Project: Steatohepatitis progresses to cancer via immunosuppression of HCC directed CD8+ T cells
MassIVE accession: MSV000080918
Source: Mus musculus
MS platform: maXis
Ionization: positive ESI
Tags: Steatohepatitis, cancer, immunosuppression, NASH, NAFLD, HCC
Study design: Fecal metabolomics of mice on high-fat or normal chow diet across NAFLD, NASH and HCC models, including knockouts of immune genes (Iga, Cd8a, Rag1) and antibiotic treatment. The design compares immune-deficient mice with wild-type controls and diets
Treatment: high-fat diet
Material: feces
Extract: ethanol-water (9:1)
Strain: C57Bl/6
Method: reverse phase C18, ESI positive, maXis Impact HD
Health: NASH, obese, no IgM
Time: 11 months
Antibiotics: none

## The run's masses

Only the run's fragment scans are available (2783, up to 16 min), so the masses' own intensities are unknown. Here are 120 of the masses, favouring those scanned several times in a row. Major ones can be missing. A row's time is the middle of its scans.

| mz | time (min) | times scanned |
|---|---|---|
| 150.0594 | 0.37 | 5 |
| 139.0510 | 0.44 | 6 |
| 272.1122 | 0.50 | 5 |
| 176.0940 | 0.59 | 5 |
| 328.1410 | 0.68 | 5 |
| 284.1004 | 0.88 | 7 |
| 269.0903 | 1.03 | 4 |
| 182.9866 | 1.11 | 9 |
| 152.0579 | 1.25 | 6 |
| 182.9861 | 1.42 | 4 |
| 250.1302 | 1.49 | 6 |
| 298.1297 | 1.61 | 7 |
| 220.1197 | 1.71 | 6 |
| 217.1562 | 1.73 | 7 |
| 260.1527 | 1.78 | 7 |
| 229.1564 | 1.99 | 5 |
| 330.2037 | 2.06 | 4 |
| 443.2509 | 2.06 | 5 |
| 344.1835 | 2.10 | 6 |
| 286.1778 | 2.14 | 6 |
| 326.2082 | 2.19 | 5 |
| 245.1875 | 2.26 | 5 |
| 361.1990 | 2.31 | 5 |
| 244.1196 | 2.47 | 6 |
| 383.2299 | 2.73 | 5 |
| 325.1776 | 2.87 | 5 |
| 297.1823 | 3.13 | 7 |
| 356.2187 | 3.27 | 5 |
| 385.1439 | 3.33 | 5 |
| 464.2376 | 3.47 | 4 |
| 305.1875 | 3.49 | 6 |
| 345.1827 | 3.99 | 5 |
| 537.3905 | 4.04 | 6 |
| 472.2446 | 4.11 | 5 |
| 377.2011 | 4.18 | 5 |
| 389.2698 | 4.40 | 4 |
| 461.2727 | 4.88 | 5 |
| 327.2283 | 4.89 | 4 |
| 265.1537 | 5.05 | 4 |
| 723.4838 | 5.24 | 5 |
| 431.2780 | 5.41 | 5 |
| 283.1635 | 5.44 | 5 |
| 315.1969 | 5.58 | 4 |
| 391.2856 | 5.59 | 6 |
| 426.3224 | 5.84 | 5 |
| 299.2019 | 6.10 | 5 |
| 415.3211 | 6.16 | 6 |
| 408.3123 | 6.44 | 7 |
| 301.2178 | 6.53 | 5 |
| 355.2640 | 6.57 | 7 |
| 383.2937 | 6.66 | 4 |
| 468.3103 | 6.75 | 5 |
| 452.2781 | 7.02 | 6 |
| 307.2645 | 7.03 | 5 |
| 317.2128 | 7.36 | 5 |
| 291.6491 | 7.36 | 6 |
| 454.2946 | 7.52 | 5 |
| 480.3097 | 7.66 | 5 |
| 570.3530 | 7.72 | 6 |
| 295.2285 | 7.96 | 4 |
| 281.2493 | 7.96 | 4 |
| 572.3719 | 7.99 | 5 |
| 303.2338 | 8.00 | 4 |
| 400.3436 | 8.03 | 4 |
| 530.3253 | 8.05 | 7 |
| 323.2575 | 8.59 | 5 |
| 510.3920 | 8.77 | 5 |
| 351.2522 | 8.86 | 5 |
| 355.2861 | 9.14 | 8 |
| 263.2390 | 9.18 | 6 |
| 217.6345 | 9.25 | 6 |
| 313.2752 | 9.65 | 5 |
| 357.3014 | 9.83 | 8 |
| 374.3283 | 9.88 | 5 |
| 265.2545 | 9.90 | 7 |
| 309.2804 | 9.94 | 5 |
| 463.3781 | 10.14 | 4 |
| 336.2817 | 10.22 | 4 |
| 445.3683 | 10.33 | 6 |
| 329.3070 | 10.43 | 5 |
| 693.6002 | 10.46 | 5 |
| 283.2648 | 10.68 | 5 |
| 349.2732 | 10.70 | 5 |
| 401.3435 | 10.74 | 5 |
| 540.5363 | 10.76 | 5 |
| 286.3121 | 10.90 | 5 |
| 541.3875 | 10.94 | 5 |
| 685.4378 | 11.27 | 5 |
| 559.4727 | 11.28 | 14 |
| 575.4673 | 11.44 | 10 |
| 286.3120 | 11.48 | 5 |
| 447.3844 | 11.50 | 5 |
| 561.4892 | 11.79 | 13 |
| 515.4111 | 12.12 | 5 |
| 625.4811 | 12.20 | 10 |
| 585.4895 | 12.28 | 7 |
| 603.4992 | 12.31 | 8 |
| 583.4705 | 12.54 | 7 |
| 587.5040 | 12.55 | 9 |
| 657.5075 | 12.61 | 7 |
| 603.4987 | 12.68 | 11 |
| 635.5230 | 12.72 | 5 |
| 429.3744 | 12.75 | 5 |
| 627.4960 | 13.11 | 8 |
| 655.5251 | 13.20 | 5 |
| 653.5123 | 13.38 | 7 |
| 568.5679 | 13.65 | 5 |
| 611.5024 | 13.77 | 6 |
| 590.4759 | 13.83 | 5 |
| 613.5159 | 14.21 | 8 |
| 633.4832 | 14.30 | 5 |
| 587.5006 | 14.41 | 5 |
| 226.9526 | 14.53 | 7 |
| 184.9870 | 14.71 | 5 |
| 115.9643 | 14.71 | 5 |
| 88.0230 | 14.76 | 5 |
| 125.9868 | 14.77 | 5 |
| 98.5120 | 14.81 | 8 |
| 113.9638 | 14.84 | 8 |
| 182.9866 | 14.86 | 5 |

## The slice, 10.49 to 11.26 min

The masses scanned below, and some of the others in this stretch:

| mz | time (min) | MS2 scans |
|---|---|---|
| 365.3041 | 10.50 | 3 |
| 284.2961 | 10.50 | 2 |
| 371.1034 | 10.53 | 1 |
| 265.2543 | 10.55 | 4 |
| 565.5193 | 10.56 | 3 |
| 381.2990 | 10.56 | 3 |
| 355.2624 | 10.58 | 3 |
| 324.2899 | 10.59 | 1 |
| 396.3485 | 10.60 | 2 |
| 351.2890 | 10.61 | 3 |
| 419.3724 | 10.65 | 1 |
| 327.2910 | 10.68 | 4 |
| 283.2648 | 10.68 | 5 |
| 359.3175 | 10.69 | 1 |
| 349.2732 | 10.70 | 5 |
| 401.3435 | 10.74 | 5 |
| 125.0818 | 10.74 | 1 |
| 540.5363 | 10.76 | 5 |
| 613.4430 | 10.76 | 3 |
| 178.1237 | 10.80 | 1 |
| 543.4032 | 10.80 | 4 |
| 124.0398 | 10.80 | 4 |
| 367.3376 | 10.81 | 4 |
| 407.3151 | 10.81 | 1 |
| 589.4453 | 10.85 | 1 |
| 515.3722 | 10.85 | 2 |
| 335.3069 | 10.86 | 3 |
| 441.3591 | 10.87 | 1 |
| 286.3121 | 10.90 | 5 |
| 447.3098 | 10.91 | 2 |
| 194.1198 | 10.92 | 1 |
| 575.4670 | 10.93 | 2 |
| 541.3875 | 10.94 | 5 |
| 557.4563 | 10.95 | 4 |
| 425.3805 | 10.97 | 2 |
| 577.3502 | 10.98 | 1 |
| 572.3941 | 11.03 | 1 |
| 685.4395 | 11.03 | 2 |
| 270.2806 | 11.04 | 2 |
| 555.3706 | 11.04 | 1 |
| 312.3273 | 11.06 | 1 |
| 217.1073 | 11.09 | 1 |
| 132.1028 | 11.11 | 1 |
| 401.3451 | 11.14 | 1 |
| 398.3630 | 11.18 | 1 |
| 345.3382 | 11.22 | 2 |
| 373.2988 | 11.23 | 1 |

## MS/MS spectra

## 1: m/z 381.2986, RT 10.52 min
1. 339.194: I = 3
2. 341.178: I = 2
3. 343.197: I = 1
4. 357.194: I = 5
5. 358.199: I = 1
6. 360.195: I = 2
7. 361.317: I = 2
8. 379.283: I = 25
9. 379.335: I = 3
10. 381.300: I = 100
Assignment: Best ion formula, uncertain: C21H42NaO4+. A better scan would help confirm this.

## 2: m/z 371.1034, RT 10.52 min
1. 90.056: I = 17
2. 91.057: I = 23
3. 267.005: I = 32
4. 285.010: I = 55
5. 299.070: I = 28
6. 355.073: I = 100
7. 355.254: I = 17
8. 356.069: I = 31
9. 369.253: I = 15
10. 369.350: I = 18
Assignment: Low-mass fragments fit 90.056 C3H8NO2+.

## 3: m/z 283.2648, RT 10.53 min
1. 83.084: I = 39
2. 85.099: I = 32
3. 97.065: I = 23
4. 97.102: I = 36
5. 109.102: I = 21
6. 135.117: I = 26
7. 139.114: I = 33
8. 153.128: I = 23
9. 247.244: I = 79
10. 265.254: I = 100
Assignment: Composition C18H35O2+; not identified further.
Peak formulas, by exact mass: 265.254 = C18H33O+ loss of H2O; 247.244 = C18H31+ loss of 2 H2O; 153.128 = C10H17O+; 135.117 = C10H15+; 109.102 = C8H13+; 97.102 = C7H13+; 97.065 = C6H9O+; 83.084 = C6H11+

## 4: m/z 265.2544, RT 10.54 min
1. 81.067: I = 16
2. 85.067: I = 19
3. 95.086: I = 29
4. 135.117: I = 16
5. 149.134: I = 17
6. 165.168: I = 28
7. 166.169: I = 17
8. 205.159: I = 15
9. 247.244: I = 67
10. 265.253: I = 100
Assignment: Composition C18H33O+; not identified further.
Peak formulas, by exact mass: 265.253 = C18H33O+ (precursor); 247.244 = C18H31+ loss of H2O; 149.134 = C11H17+; 135.117 = C10H15+; 95.086 = C7H11+; 85.067 = C5H9O+

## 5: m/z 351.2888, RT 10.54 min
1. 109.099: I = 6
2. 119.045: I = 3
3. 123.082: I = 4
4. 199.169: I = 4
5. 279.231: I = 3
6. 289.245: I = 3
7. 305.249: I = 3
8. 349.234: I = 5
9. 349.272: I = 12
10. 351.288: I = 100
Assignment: Best ion formula, uncertain: C22H39O3+. This ion alone may not settle the call.

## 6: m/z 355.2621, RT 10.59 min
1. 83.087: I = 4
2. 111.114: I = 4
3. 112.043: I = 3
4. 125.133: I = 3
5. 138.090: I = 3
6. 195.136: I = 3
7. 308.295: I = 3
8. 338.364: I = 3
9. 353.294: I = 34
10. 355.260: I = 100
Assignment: Best ion formula, uncertain: C22H36NaO2+. This ion alone may not settle the call.

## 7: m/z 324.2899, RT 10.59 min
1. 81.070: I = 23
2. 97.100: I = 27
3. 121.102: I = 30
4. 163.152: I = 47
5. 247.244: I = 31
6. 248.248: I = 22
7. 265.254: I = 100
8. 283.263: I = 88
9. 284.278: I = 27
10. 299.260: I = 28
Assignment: Best ion formula, uncertain: C20H38NO2+.
Peak formulas, by exact mass: 283.263 = C18H35O2+ loss of C2H3N; 265.254 = C18H33O+ loss of C2H5NO; 247.244 = C18H31+ loss of C2H7NO2; 121.102 = C9H13+; 97.100 = C7H13+; 81.070 = C6H9+

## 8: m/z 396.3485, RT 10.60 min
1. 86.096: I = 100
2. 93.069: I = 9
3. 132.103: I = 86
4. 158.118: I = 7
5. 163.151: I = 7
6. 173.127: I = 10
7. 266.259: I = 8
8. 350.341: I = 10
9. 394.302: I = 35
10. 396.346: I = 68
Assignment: Likely formula C24H45NO3 ([M+H]+, ion C24H46NO3+). Class: Carboxylic acids and derivatives.
Peak formulas, by exact mass: 396.346 = C24H46NO3+ (precursor); 350.341 = C23H44NO+ loss of CH2O2; 158.118 = C8H16NO2+; 132.103 = C6H14NO2+; 93.069 = C7H9+; 86.096 = C5H12N+

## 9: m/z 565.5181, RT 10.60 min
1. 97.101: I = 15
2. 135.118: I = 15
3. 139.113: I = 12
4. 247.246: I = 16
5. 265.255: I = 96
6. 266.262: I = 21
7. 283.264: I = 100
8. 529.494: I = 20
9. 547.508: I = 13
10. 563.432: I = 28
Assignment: Composition C36H69O4+; not identified further. Class: Fatty Acyls.
Peak formulas, by exact mass: 547.508 = C36H67O3+ loss of H2O; 283.264 = C18H35O2+; 265.255 = C18H33O+; 139.113 = C9H15O+; 135.118 = C10H15+; 97.101 = C7H13+

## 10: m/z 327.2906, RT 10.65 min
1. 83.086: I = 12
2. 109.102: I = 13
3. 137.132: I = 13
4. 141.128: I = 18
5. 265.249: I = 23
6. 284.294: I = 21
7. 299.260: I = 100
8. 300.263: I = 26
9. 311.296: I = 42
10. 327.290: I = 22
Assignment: Best ion formula, uncertain: C20H39O3+.
Peak formulas, by exact mass: 327.290 = C20H39O3+ (precursor); 299.260 = C18H35O3+ loss of C2H4; 141.128 = C9H17O+; 137.132 = C10H17+; 109.102 = C8H13+; 83.086 = C6H11+

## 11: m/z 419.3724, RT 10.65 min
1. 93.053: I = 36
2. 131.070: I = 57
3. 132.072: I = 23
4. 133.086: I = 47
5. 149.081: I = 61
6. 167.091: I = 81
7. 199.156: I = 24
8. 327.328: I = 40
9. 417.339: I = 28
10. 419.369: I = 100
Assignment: Not annotated.

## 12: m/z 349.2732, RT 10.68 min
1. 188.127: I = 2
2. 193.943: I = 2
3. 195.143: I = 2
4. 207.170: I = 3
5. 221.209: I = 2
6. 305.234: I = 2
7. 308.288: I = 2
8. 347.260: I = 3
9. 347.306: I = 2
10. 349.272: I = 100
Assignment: Best ion formula, uncertain: C22H37O3+. A better scan would help confirm this.

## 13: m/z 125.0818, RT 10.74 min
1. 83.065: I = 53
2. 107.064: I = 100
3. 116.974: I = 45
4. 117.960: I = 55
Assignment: Best ion formula, uncertain: C5H9N4+. A better scan would help confirm this.

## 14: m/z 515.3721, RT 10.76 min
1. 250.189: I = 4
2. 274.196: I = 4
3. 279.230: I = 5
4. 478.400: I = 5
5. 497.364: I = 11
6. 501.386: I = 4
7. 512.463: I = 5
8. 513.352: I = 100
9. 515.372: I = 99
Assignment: Best ion formula, uncertain: C30H52NaO5+. A better scan would help confirm this.

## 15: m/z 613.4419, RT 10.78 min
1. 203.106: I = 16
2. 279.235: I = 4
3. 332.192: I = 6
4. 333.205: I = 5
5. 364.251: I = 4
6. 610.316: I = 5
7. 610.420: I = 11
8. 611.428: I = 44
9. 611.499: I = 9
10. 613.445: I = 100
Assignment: Best ion formula, uncertain: C38H61O6+. A better scan would help confirm this.

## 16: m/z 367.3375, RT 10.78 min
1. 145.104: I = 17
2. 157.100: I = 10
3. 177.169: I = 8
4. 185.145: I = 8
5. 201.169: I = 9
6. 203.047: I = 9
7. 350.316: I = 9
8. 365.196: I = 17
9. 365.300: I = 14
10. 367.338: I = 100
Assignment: Best ion formula, uncertain: C27H43+. A better scan would help confirm this.

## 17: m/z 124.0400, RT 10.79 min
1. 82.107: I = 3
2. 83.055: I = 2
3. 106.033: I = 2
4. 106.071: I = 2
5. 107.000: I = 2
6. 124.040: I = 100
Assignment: Best ion formula, uncertain: C6H6NO2+.

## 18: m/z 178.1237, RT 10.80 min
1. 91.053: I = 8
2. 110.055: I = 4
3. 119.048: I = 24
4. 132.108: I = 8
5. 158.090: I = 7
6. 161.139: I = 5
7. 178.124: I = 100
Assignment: Composition C11H16NO+; not identified further.
Peak formulas, by exact mass: 178.124 = C11H16NO+ (precursor); 119.048 = C8H7O+ loss of C3H9N; 91.053 = C7H7+ loss of C4H9NO

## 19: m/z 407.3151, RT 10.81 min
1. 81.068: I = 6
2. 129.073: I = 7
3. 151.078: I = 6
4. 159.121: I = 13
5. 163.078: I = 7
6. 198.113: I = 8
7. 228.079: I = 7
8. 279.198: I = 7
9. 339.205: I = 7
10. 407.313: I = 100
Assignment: Unknown.

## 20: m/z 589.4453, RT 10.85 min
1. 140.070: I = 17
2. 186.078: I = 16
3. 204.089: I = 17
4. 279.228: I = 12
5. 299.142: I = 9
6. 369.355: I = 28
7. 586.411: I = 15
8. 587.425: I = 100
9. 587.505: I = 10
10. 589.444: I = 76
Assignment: Best ion formula, uncertain: C30H64NNaO6P+. The selected precursor is its M+1 isotope peak.

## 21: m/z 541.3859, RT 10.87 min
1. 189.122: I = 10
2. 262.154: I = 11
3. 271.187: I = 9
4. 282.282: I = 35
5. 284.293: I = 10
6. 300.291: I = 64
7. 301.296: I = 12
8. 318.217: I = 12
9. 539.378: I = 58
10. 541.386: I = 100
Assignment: Best ion formula, uncertain: C34H53O5+. A better scan would help confirm this.

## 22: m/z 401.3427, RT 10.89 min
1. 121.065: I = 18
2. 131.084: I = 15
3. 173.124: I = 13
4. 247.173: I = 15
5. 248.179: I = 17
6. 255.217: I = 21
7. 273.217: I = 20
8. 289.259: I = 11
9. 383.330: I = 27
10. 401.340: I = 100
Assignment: Best ion formula, uncertain: C27H45O2+.

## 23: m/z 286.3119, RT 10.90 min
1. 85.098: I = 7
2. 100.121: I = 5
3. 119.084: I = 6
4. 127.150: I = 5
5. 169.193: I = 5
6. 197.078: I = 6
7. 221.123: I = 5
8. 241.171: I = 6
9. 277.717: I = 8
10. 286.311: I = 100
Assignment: Composition C18H40NO+; not identified further. A better scan would help confirm this.

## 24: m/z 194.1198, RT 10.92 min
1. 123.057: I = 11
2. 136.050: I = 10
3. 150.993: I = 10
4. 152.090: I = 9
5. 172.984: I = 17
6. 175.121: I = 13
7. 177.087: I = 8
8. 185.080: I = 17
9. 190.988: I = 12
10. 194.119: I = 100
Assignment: Best ion formula, uncertain: C11H16NO2+. A better scan would help confirm this.

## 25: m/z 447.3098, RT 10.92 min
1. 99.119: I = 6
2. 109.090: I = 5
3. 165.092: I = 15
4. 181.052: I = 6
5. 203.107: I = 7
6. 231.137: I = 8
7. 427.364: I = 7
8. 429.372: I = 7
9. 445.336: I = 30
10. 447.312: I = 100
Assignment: Not annotated.

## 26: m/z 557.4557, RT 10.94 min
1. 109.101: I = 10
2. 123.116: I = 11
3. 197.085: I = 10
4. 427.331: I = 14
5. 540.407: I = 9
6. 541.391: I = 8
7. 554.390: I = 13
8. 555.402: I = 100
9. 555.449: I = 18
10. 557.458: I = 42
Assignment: Best ion formula, uncertain: C36H61O4+. A better scan would help confirm this. Some main peaks are unassigned, so the spectrum may be mixed.

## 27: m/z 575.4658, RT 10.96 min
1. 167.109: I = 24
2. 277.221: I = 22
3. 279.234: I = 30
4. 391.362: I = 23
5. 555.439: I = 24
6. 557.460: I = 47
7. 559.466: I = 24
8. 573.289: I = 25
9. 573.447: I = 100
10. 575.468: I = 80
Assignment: Best ion formula, uncertain: C36H63O5+. A better scan would help confirm this.

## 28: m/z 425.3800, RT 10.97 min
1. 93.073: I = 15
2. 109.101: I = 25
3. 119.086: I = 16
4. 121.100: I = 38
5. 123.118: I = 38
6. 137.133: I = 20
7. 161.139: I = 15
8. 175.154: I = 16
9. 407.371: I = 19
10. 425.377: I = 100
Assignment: Best ion formula, uncertain: C30H49O+.

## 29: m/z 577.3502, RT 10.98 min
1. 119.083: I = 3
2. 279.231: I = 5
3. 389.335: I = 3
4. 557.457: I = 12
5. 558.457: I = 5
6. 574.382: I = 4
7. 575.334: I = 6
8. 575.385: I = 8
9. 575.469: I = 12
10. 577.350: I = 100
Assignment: Best ion formula, uncertain: C34H50NaO6+. This ion alone may not settle the call.

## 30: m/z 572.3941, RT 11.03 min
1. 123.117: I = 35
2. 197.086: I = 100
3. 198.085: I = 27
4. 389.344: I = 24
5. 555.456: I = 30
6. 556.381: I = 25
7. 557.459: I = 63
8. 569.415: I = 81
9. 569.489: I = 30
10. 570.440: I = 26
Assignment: Best ion formula, uncertain: C34H54NO6+. This ion alone may not settle the call.

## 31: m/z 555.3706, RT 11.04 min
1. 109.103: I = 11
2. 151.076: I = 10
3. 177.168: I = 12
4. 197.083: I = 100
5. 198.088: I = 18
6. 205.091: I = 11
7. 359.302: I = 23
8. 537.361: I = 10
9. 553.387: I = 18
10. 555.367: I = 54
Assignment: Best ion formula, uncertain: C34H51O6+.
Peak formulas, by exact mass: 555.367 = C34H51O6+ (precursor); 537.361 = C34H49O5+ loss of H2O; 197.083 = C10H13O4+; 151.076 = C9H11O2+

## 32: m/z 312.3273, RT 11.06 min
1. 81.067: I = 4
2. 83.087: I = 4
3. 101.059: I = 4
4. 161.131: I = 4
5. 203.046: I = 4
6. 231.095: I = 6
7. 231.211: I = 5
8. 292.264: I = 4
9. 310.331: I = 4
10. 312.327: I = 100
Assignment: Best ion formula, uncertain: C20H42NO+. A better scan would help confirm this.

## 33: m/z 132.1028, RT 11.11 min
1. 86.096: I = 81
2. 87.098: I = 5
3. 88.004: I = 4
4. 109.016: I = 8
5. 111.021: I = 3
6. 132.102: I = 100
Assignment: [M+H]+ of C6H13NO2; a weak lead is Leucine, CC(C)CC(N)C(=O)O or something close to it. Class: Carboxylic acids and derivatives. A better scan would help confirm this.
Peak formulas, by exact mass: 132.102 = C6H14NO2+ (precursor); 86.096 = C5H12N+ loss of CH2O2

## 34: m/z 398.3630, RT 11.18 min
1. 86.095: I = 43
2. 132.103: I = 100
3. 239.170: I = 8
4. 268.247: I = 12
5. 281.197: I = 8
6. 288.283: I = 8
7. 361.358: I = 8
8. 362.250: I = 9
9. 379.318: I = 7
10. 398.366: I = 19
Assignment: [M+H]+ of C24H47NO3; a weak lead is 4-methyl-2-(octadecanoylamino)pentanoic acid, CCCCCCCCCCCCCCCCCC(=O)NC(CC(C)C)C(=O)O or something close to it. Class: Carboxylic acids and derivatives.
Structure candidates for C24H47NO3 [M+H]+, most likely first: 4-methyl-2-(octadecanoylamino)pentanoic acid, CCCCCCCCCCCCCCCCCC(=O)NC(CC(C)C)C(=O)O 0.19; not listed 0.81
Peak formulas, by exact mass: 398.366 = C24H48NO3+ (precursor); 132.103 = C6H14NO2+; 86.095 = C5H12N+

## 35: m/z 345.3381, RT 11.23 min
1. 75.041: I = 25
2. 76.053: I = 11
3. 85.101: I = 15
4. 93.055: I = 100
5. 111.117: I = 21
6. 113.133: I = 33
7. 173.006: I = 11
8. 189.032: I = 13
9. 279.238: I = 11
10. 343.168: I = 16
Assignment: A weak lead: MG O-18:0, C21H44O3, [M+H]+.
Peak formulas, by exact mass: 113.133 = C8H17+; 111.117 = C8H15+; 93.055 = C3H9O3+; 85.101 = C6H13+

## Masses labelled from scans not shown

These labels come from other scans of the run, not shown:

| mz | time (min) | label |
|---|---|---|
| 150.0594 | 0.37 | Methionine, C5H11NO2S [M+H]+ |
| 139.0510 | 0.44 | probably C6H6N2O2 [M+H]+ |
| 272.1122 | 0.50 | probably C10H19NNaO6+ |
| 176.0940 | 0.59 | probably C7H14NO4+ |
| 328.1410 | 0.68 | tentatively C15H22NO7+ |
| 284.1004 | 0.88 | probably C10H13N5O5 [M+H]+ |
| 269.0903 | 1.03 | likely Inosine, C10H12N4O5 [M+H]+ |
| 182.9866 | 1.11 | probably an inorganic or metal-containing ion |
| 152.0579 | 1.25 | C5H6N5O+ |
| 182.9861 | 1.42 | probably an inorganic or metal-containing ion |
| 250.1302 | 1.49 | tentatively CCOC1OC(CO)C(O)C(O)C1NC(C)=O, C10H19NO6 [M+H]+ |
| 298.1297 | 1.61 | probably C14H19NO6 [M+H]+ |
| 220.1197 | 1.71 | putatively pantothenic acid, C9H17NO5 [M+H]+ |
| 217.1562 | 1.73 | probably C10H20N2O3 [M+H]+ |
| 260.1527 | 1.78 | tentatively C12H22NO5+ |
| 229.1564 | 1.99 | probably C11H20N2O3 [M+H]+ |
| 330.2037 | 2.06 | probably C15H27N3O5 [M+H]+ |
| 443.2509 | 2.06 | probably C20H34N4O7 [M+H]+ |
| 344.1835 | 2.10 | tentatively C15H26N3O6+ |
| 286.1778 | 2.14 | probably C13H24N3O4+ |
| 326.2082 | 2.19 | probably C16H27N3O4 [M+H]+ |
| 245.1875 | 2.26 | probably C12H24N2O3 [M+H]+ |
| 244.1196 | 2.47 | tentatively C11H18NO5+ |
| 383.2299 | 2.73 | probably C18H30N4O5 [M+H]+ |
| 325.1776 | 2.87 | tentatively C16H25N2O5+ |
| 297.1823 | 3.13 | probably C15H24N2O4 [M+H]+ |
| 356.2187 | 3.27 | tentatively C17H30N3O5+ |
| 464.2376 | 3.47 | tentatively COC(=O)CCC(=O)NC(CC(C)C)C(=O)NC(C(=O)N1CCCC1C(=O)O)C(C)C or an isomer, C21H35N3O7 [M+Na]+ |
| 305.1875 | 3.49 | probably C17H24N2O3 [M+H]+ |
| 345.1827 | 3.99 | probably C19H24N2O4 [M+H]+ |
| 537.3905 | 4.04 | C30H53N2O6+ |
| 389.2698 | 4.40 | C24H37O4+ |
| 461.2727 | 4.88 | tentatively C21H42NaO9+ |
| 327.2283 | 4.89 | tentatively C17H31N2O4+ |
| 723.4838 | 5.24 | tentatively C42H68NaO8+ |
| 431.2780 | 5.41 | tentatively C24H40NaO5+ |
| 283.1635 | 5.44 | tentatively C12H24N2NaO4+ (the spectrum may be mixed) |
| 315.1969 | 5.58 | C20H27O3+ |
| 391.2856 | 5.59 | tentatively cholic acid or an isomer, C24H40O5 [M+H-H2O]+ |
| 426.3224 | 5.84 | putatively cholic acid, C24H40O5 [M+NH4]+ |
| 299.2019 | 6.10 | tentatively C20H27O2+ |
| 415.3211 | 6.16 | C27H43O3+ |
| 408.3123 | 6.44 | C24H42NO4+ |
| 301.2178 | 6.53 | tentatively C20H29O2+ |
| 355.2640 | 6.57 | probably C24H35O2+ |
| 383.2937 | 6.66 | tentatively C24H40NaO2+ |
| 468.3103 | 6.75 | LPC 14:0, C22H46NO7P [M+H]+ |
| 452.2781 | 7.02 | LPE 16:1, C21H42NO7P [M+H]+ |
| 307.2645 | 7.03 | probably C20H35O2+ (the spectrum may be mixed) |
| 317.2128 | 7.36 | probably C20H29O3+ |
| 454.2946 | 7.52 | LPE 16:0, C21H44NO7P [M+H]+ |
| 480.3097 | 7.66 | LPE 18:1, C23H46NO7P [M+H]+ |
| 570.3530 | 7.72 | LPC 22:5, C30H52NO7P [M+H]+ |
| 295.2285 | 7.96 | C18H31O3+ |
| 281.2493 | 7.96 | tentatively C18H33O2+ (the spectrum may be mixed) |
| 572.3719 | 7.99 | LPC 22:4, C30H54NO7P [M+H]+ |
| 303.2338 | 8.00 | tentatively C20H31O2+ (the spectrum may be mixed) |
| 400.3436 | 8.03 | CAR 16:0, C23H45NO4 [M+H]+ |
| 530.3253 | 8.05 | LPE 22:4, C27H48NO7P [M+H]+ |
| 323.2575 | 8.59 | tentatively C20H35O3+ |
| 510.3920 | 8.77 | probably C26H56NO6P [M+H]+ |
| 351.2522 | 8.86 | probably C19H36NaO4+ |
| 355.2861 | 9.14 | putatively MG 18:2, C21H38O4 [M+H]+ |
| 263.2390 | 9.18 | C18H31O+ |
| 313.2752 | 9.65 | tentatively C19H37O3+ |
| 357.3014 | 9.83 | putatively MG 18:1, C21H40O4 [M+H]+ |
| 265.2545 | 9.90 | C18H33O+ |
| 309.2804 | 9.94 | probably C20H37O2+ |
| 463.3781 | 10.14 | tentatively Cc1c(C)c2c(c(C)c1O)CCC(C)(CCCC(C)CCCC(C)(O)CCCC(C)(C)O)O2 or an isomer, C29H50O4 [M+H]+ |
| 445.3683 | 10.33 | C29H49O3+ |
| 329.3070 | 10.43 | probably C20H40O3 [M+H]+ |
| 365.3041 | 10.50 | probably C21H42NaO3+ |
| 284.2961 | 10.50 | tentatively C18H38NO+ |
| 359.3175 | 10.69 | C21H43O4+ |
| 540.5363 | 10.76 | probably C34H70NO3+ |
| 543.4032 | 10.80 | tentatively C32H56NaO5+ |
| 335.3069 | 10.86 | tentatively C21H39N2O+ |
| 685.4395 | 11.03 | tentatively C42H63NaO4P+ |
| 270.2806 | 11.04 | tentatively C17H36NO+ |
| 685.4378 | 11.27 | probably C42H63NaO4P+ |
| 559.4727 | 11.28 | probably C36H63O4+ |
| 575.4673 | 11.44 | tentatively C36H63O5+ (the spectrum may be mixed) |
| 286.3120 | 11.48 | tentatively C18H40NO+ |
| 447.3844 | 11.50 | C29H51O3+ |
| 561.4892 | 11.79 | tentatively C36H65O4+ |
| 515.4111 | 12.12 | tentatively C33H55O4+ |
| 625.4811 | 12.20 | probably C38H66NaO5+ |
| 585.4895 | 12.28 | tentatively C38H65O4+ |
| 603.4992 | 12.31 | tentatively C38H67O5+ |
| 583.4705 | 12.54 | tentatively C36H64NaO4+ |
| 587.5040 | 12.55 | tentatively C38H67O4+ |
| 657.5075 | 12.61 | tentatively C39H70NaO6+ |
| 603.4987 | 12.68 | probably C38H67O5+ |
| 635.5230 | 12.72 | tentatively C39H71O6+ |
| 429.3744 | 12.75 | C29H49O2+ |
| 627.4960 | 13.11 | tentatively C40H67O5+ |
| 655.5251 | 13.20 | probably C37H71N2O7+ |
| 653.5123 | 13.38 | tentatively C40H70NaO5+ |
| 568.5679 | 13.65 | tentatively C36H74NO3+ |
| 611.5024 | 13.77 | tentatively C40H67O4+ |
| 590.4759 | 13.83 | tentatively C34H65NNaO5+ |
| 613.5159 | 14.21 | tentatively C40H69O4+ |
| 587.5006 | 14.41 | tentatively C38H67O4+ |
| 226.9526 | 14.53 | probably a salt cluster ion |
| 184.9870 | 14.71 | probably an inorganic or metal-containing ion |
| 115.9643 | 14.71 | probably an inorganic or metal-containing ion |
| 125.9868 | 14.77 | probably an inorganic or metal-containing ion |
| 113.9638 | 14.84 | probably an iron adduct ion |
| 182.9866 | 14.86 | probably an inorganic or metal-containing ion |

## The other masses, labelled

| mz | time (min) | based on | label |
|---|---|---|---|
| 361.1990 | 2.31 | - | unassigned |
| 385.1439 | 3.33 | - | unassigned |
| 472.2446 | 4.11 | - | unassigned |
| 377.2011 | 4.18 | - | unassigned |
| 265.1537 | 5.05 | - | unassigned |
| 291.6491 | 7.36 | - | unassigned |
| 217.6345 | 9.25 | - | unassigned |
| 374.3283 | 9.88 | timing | probably [M+NH4]+ of the molecule that gives 357.3014 (putatively MG 18:1) |
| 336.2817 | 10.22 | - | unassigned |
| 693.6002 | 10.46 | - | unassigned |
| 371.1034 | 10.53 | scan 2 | unassigned |
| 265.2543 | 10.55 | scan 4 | C18H33O+ |
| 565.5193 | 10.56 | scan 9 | C36H69O4+ |
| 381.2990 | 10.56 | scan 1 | tentatively C21H42NaO4+ |
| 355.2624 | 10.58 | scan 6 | tentatively C22H36NaO2+ |
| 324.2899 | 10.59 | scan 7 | tentatively C20H38NO2+ |
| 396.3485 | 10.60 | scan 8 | probably C24H45NO3 [M+H]+ |
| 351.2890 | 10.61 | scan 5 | tentatively C22H39O3+ |
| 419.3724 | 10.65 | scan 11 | unassigned |
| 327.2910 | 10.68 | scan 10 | tentatively C20H39O3+ |
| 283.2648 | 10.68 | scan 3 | C18H35O2+ |
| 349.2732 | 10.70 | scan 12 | tentatively C22H37O3+ |
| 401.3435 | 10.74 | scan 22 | tentatively C27H45O2+ |
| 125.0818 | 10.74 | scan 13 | tentatively C5H9N4+ |
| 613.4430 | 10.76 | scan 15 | tentatively C38H61O6+ |
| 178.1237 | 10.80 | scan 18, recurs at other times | C11H16NO+ (perhaps background, or a peak's tail) |
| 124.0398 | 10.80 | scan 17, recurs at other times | tentatively C6H6NO2+ (perhaps background, or a peak's tail) |
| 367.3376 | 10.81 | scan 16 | tentatively C27H43+ |
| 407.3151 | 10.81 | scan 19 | unassigned |
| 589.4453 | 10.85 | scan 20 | perhaps an isotope peak of C30H64NNaO6P+ |
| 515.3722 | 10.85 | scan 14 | tentatively C30H52NaO5+ |
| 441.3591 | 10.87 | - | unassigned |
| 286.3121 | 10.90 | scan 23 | probably C18H40NO+ |
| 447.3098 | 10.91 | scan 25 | unassigned |
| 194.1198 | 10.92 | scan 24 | tentatively C11H16NO2+ |
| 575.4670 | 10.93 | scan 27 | tentatively C36H63O5+ |
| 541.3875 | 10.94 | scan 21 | tentatively C34H53O5+ |
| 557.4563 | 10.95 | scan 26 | tentatively C36H61O4+ (the spectrum may be mixed) |
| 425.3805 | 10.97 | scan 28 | tentatively C30H49O+ |
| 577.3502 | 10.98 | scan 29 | tentatively C34H50NaO6+ |
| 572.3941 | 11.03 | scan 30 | tentatively C34H54NO6+ |
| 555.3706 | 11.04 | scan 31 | tentatively C34H51O6+ |
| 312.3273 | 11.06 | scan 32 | tentatively C20H42NO+ |
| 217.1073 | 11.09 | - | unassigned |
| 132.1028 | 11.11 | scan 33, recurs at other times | tentatively Leucine or an isomer, C6H13NO2 [M+H]+ (perhaps background, or a peak's tail) |
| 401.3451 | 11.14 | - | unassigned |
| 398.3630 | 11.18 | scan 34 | tentatively 4-methyl-2-(octadecanoylamino)pentanoic acid or an isomer, C24H47NO3 [M+H]+ |
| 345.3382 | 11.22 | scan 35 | tentatively MG O-18:0, C21H44O3 [M+H]+ |
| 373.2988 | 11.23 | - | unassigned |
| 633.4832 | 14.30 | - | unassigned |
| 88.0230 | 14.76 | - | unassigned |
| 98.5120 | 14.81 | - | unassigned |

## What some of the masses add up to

- At 9.83 min, 2 masses probably come from one molecule, putatively MG 18:1 (C21H40O4): 357.3014 [M+H]+ and 374.3283 [M+NH4]+.